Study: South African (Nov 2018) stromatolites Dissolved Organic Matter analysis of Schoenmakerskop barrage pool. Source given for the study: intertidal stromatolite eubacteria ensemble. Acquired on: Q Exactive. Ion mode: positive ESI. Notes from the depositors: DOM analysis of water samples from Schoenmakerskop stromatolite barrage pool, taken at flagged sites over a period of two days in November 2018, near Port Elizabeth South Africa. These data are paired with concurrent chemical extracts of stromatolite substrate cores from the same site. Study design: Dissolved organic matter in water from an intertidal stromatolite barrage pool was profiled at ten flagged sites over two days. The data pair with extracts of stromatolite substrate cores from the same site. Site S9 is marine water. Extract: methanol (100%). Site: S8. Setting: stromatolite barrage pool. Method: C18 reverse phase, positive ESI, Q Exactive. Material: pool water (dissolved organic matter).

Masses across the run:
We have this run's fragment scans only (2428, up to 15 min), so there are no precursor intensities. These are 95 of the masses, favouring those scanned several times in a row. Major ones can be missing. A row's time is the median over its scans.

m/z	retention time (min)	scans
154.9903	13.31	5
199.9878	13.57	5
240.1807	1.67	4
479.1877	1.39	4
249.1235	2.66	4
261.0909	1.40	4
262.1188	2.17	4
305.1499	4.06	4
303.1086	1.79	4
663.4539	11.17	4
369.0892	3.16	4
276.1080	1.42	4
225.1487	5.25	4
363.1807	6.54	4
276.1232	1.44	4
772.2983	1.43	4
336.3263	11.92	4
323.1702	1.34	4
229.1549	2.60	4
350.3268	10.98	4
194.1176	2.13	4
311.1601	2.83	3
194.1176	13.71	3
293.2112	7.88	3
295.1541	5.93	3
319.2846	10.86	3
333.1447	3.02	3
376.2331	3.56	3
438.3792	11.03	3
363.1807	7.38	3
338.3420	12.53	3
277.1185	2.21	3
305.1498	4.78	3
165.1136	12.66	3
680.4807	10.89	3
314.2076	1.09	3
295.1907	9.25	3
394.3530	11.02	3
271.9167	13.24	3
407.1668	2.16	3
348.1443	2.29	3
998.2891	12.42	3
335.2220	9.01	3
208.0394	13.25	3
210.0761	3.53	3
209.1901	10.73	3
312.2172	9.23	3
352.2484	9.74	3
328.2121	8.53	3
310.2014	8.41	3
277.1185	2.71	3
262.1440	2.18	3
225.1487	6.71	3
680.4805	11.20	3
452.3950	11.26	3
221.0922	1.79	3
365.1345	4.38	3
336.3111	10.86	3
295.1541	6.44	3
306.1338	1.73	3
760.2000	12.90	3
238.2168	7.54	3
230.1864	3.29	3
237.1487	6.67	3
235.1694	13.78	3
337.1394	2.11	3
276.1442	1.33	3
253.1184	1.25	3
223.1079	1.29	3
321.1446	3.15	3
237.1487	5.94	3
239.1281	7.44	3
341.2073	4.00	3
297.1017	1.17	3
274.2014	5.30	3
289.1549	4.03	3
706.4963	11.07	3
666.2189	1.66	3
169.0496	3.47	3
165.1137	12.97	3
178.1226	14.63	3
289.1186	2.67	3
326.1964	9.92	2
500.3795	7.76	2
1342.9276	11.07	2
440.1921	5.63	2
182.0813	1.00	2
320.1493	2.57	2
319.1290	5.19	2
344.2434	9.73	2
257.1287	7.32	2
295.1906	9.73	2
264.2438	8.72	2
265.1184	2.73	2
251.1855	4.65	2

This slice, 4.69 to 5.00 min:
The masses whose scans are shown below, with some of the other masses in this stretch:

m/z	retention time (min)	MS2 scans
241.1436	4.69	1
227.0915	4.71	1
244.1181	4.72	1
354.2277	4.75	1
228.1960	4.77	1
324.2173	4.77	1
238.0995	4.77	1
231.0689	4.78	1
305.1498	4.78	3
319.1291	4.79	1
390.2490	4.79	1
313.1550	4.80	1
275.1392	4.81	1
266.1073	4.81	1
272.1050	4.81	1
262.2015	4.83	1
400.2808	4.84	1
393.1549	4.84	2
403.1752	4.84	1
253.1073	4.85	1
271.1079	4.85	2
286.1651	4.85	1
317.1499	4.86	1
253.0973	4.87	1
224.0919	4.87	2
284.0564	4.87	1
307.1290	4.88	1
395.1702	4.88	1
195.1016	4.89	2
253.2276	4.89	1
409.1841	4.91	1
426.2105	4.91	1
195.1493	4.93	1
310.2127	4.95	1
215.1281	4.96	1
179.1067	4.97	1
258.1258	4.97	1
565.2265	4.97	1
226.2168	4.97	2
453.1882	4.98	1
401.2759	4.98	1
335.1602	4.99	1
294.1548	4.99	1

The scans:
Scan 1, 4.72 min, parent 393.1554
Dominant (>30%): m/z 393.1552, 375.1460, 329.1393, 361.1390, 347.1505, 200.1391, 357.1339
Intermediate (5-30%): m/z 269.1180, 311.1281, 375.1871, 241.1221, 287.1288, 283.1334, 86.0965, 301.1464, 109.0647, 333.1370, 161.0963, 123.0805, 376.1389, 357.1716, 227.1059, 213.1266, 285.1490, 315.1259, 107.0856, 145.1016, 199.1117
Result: Precursor loses 2 H2O to 357.1339, CH2O2 to 347.1505, CH2O2 + H2O to 329.1393. Small ions: 145.1016 C11H13+, 123.0805 C8H11O+, 109.0647 C7H9O+, 107.0856 C8H11+, 86.0965 C5H12N+. Possible markers: 86.0965 (leucine or isoleucine immonium). No confident formula. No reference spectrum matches.

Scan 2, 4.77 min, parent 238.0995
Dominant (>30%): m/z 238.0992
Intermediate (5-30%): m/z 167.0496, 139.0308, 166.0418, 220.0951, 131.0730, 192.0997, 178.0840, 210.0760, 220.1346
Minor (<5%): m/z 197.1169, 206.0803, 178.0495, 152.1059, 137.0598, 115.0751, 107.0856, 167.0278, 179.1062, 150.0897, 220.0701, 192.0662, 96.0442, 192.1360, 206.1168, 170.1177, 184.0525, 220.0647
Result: Likely formula C13H18ClNO2 ([M+H-H2O]+, ion C13H17ClNO+). (p = 0.73).
Ranked candidates for C13H18ClNO2 [M+H-H2O]+:
- Radafaxine, CC1NC(C)(C)COC1(O)c1cccc(Cl)c1, p=0.25
- hydroxybupropion, CC(NC(C)(C)CO)C(=O)c1cccc(Cl)c1, p=0.18
- 2-(4-chlorophenyl)-3,5,5-trimethylmorpholin-2-ol, CC1NC(C)(C)COC1(O)c1ccc(Cl)cc1, p=0.03
- not listed, p=0.54
Peak formulas, by exact mass:
- m/z 96.0442 C5H6NO+
- m/z 107.0856 C8H11+
- m/z 131.0730 C9H9N+•
- m/z 139.0308 C8H8Cl+ (loss of C5H9NO)
- m/z 166.0418 C9H9ClN+ (loss of C4H8O)
- m/z 167.0496 C9H10ClN+•
- m/z 184.0525 C9H11ClNO+ (loss of C4H6)
- m/z 220.0647 C13H13ClO+•
- m/z 238.0992 precursor

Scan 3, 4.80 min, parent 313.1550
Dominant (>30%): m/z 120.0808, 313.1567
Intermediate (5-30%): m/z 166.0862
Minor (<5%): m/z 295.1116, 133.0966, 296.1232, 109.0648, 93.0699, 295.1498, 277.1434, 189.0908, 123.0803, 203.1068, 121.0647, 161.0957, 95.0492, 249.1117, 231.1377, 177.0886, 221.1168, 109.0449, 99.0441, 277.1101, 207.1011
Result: Likely Phe-Phe, NC(Cc1ccccc1)C(=O)NC(Cc1ccccc1)C(=O)O or a close isomer (C18H20N2O3, [M+H]+). (p = 0.88). Class: Carboxylic acids and derivatives.
Peak formulas, by exact mass:
- m/z 120.0808 C8H10N+
- m/z 166.0862 C9H12NO2+
- m/z 313.1567 precursor

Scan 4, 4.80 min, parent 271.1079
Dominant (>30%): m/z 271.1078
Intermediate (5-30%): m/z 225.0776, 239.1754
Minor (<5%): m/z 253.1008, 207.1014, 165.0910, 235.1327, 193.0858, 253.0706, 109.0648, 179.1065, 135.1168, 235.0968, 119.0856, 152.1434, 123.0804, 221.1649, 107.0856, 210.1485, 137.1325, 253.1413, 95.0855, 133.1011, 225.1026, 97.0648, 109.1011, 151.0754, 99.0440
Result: Ion formula C15H15N2O3+; adduct and structure open. A better scan would help confirm this.

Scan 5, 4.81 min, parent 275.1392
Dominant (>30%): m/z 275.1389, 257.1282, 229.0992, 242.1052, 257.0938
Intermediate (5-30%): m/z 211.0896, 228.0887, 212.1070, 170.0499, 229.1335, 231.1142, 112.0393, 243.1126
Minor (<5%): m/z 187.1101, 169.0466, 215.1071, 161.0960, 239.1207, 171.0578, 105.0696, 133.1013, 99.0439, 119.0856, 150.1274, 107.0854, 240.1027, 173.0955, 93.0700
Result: Likely formula C15H18N2O3 ([M+H]+, ion C15H19N2O3+). (p = 0.70).
Peak formulas, by exact mass:
- m/z 105.0696 C8H9+
- m/z 112.0393 C5H6NO2+
- m/z 161.0960 C11H13O+
- m/z 212.1070 C14H14NO+ (loss of CH5NO2)
- m/z 215.1071 C14H15O2+ (loss of CH4N2O)
- m/z 228.0887 C13H12N2O2+•
- m/z 229.1335 C14H17N2O+ (loss of CH2O2)
- m/z 242.1052 C14H14N2O2+•
- m/z 243.1126 C14H15N2O2+ (loss of CH4O)
- m/z 257.1282 C15H17N2O2+ (loss of H2O)
- m/z 275.1389 precursor

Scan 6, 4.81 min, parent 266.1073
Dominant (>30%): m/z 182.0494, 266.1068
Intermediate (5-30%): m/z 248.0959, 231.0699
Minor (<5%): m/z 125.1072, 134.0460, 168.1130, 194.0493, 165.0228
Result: [M+H]+ of C11H15N5OS, probably CSc1nc(NCC=C(C)CO)c2[nH]cnc2n1. (p = 0.80). Class: Imidazopyrimidines.
Ranked candidates for C11H15N5OS [M+H]+:
- CSc1nc(NCC=C(C)CO)c2[nH]cnc2n1, p=0.80
- not listed, p=0.20
Peak formulas, by exact mass:
- m/z 125.1072 C7H13N2+
- m/z 182.0494 C6H8N5S+ (*Nc1nc(SC)nc2nc[nH]c12)
- m/z 231.0699 C11H11N4S+ (loss of H2O + NH3)
- m/z 248.0959 C11H14N5S+ (loss of H2O)
- m/z 266.1068 precursor

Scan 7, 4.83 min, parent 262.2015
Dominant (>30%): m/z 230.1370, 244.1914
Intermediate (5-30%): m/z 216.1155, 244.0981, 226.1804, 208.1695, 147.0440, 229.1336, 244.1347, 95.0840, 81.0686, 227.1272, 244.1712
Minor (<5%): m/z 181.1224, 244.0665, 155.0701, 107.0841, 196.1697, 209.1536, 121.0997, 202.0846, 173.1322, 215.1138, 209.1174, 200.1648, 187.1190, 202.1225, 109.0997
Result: Ion formula C13H28NO4+; adduct and structure open. A better scan would help confirm this.

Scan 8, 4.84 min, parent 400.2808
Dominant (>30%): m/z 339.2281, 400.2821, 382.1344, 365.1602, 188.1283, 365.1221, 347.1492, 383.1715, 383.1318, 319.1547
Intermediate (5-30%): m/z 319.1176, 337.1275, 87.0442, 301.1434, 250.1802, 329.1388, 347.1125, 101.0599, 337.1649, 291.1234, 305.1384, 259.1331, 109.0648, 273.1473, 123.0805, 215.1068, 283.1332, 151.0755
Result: Small ions: 151.0755 C9H11O2+, 123.0805 C8H11O+, 109.0648 C7H9O+, 101.0599 C5H9O2+, 87.0442 C4H7O2+. No confident formula. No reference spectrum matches.

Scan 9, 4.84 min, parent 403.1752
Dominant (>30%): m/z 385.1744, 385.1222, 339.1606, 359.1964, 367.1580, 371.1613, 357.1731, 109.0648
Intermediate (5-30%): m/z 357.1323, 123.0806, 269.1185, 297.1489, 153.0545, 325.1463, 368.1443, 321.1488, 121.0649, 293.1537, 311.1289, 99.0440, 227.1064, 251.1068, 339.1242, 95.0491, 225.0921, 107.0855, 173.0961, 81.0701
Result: Precursor loses C2H6O to 357.1323. Small ions: 153.0545 C8H9O3+, 123.0806 C8H11O+, 121.0649 C8H9O+, 109.0648 C7H9O+, 107.0855 C8H11+, 99.0440 C5H7O2+, 95.0491 C6H7O+, 81.0701 C6H9+. No confident formula. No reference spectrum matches.

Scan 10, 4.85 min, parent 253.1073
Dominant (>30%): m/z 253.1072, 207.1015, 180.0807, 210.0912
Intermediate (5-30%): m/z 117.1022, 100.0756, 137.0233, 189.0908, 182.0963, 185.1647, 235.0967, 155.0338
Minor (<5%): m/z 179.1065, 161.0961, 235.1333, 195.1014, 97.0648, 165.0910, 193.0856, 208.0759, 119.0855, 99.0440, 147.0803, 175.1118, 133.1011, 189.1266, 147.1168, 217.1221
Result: Likely formula C13H16O5 ([M+H]+, ion C13H17O5+).

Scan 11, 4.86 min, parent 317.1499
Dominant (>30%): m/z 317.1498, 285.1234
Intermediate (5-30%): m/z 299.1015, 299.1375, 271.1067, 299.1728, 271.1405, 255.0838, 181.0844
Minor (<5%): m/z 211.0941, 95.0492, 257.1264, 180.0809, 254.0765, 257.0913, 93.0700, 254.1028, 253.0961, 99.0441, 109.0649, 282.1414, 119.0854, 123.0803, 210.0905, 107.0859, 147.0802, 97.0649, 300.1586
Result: Ion formula probably C17H21N2O4+. Another ion of the same compound would help confirm this. (p = 0.52).
Peak formulas, by exact mass:
- m/z 93.0700 C7H9+
- m/z 95.0492 C6H7O+
- m/z 99.0441 C5H7O2+
- m/z 109.0649 C7H9O+
- m/z 119.0854 C9H11+
- m/z 123.0803 C8H11O+
- m/z 180.0809 C13H10N+
- m/z 210.0905 C14H12NO+
- m/z 257.0913 C14H13N2O3+ (loss of C3H8O)
- m/z 271.1067 C15H15N2O3+ (loss of C2H6O)
- m/z 285.1234 C16H17N2O3+ (loss of CH4O)
- m/z 317.1498 precursor

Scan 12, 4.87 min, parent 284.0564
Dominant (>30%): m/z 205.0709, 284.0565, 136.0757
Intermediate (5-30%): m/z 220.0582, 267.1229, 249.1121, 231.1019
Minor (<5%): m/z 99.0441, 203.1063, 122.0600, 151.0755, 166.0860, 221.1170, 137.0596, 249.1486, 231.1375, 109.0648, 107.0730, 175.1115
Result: [M+H]+ of C10H12F3NO3S; best candidate, uncertain: Cc1c(OCC(F)(F)F)ccnc1CS(C)(=O)=O. (p = 0.53).
Ranked candidates for C10H12F3NO3S [M+H]+:
- Cc1c(OCC(F)(F)F)ccnc1CS(C)(=O)=O, p=0.53
- Cc1c(OCC(F)(F)F)ccnc1CS(=O)CO, p=0.08
- not listed, p=0.39
Peak formulas, by exact mass:
- m/z 99.0441 C5H7O2+
- m/z 122.0600 C7H8NO+
- m/z 136.0757 C8H10NO+
- m/z 205.0709 C9H10F3NO+•
- m/z 220.0582 C9H9F3NO2+ (loss of CH4OS)
- m/z 284.0565 precursor

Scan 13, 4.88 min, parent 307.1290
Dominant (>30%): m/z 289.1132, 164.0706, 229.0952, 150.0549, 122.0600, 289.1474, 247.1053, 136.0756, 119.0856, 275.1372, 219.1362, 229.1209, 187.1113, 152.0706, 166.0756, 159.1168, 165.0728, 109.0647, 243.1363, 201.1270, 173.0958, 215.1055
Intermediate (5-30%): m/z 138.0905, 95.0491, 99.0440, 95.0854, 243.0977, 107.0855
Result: Likely formula C15H18N2O5 ([M+H]+, ion C15H19N2O5+). A better scan would help confirm this. (p = 0.77).
Peak formulas, by exact mass:
- m/z 95.0491 C6H7O+
- m/z 95.0854 C7H11+
- m/z 99.0440 C5H7O2+
- m/z 107.0855 C8H11+
- m/z 109.0647 C7H9O+
- m/z 119.0856 C9H11+
- m/z 122.0600 C7H8NO+
- m/z 136.0756 C8H10NO+
- m/z 138.0905 C8H12NO+
- m/z 150.0549 C8H8NO2+
- m/z 152.0706 C8H10NO2+
- m/z 159.1168 C12H15+
- m/z 164.0706 C9H10NO2+
- m/z 173.0958 C12H13O+
- m/z 187.1113 C13H15O+
- m/z 201.1270 C14H17O+
- m/z 229.0952 C10H15NO5+•
- m/z 243.0977 C10H15N2O5+ (loss of C5H4)

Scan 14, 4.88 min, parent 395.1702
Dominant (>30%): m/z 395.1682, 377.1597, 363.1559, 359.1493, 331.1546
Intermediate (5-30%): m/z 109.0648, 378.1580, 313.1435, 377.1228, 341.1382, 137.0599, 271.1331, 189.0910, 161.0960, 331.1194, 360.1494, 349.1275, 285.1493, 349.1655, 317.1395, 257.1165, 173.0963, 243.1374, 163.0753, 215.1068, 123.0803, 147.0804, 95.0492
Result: Likely formula C20H26O8 ([M+H]+, ion C20H27O8+). (p = 0.80).
Peak formulas, by exact mass:
- m/z 95.0492 C6H7O+
- m/z 109.0648 C7H9O+
- m/z 123.0803 C8H11O+
- m/z 137.0599 C8H9O2+
- m/z 147.0804 C10H11O+
- m/z 161.0960 C11H13O+
- m/z 163.0753 C10H11O2+
- m/z 173.0963 C12H13O+
- m/z 189.0910 C12H13O2+
- m/z 215.1068 C14H15O2+
- m/z 243.1374 C16H19O2+
- m/z 257.1165 C16H17O3+
- m/z 271.1331 C17H19O3+
- m/z 285.1493 C18H21O3+
- m/z 313.1435 C19H21O4+
- m/z 331.1546 C19H23O5+ (loss of CH2O2 + H2O)
- m/z 341.1382 C20H21O5+ (loss of 3 H2O)
- m/z 349.1275 C18H21O7+ (loss of C2H6O)
- m/z 349.1655 C19H25O6+ (loss of CH2O2)
- m/z 359.1493 C20H23O6+ (loss of 2 H2O)
- m/z 377.1597 C20H25O7+ (loss of H2O)
- m/z 395.1682 precursor

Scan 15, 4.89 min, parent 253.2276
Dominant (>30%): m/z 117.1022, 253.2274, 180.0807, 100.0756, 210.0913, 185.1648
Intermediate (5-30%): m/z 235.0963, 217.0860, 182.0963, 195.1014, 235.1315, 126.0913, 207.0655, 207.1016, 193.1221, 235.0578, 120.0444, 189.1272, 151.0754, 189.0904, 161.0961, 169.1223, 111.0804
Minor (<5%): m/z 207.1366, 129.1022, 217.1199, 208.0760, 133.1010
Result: Precursor loses C5H8 to 185.1648. Small ions: 126.0913 C7H12NO+, 117.1022 C5H13N2O+, 111.0804 C7H11O+, 100.0756 C5H10NO+. No confident formula. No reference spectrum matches.

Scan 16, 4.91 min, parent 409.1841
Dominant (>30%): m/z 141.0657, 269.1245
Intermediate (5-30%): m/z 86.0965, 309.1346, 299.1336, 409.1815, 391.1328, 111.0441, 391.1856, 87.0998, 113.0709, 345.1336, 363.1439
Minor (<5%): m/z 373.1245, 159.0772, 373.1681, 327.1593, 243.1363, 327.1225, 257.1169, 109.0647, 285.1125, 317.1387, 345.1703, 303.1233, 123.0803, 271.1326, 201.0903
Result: Small ions: 141.0657 C6H9N2O2+, 113.0709 C5H9N2O+, 111.0441 C6H7O2+, 86.0965 C5H12N+. Possible markers: 86.0965 (leucine or isoleucine immonium). No confident formula. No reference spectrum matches.

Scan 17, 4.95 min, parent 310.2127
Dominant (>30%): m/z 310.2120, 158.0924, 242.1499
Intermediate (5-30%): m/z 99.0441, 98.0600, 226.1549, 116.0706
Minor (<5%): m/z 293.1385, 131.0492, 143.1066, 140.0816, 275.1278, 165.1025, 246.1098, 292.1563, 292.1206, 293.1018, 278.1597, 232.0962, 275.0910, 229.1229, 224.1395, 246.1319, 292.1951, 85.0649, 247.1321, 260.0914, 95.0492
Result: Precursor loses C5H8 to 242.1499. Formula candidates: C16H28N3O3+, score 0.69. Assuming C16H28N3O3+: fragment formulas: 242.1499 C11H20N3O3+, 226.1549 C11H20N3O2+, 165.1025 C9H13N2O+, 158.0924 C6H12N3O2+, 143.1066 C8H15O2+, 140.0816 C6H10N3O+, 131.0492 C9H7O+, 116.0706 C5H10NO2+, 99.0441 C5H7O2+, 98.0600 C5H8NO+. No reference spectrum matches.

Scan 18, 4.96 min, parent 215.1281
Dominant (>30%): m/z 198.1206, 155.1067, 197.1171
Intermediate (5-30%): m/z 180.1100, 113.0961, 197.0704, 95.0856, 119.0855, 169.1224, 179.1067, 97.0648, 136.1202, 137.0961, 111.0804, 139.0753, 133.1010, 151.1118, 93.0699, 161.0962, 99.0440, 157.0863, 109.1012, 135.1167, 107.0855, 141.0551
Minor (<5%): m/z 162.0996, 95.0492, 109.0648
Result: Likely formula C11H18O4 ([M+H]+, ion C11H19O4+). (p = 0.98).
Peak formulas, by exact mass:
- m/z 93.0699 C7H9+
- m/z 95.0492 C6H7O+
- m/z 95.0856 C7H11+
- m/z 97.0648 C6H9O+
- m/z 99.0440 C5H7O2+
- m/z 107.0855 C8H11+
- m/z 109.0648 C7H9O+
- m/z 109.1012 C8H13+
- m/z 111.0804 C7H11O+
- m/z 113.0961 C7H13O+
- m/z 119.0855 C9H11+
- m/z 135.1167 C10H15+ (loss of CH4O4)
- m/z 137.0961 C9H13O+ (loss of C2H6O3)
- m/z 139.0753 C8H11O2+ (loss of C3H8O2)
- m/z 141.0551 C7H9O3+ (loss of C4H10O)
- m/z 151.1118 C10H15O+ (loss of CH2O2 + H2O)
- m/z 155.1067 C9H15O2+ (loss of C2H4O2)
- m/z 157.0863 C8H13O3+ (loss of C3H6O)
- m/z 161.0962 C11H13O+ (loss of 3 H2O)
- m/z 169.1224 C10H17O2+ (loss of CH2O2)
- m/z 179.1067 C11H15O2+ (loss of 2 H2O)
- m/z 197.1171 C11H17O3+ (loss of H2O)

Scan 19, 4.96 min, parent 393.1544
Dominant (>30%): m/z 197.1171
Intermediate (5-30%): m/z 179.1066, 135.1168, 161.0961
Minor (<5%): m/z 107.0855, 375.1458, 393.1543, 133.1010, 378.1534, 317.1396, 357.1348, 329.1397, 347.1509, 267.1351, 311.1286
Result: Likely formula C20H24O8 ([M+H]+, ion C20H25O8+). (p = 0.76).
Peak formulas, by exact mass:
- m/z 107.0855 C8H11+
- m/z 135.1168 C10H15+
- m/z 161.0961 C11H13O+
- m/z 179.1066 C11H15O2+
- m/z 197.1171 C11H17O3+
- m/z 393.1543 precursor

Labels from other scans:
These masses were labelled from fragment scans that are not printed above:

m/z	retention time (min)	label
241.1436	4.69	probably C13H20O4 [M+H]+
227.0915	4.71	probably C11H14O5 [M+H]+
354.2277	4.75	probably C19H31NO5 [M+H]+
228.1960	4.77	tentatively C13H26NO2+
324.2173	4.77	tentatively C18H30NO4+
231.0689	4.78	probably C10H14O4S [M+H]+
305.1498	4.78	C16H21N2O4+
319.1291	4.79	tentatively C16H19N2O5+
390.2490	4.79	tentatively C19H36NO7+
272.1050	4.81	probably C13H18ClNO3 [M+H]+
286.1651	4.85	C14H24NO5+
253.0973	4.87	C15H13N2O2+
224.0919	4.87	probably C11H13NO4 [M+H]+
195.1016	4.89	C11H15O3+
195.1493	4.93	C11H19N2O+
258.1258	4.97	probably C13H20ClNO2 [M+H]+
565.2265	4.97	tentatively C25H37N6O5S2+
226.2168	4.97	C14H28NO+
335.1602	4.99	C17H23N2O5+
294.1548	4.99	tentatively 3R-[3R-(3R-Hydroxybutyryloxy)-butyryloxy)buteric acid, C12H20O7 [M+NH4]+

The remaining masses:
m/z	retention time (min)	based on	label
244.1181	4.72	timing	probably [M+NH4]+ of the molecule that gives 227.0915 (C11H14O5)
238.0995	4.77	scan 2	probably C13H18ClNO2 [M+H-H2O]+
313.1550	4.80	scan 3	likely Phe-Phe or an isomer, C18H20N2O3 [M+H]+
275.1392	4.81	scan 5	probably C15H18N2O3 [M+H]+
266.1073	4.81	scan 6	likely CSc1nc(NCC=C(C)CO)c2[nH]cnc2n1, C11H15N5OS [M+H]+
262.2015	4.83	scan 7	probably C13H28NO4+
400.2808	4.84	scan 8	unlabelled
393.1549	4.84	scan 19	probably C20H24O8 [M+H]+
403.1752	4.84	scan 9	unlabelled
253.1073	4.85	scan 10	probably C13H16O5 [M+H]+
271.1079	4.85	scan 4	probably C15H15N2O3+
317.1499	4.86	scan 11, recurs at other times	tentatively C17H21N2O4+ (perhaps background, or a peak's tail)
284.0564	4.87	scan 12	tentatively Cc1c(OCC(F)(F)F)ccnc1CS(C)(=O)=O, C10H12F3NO3S [M+H]+
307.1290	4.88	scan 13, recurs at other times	probably C15H18N2O5 [M+H]+ (perhaps background, or a peak's tail)
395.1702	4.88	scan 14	probably C20H26O8 [M+H]+
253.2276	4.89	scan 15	unlabelled
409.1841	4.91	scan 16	unlabelled
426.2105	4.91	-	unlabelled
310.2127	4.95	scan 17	unlabelled
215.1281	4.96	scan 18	probably C11H18O4 [M+H]+
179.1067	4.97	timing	probably [M+H-2H2O]+ of the molecule that gives 215.1281 (C11H18O4)
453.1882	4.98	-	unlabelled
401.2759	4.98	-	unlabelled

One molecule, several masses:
- At 4.71 min, 2 masses probably come from one molecule, C11H14O5: 227.0915 [M+H]+ and 244.1181 [M+NH4]+.
- At 4.96 min, 2 masses probably come from one molecule, C11H18O4: 215.1281 [M+H]+ and 179.1067 [M+H-2H2O]+.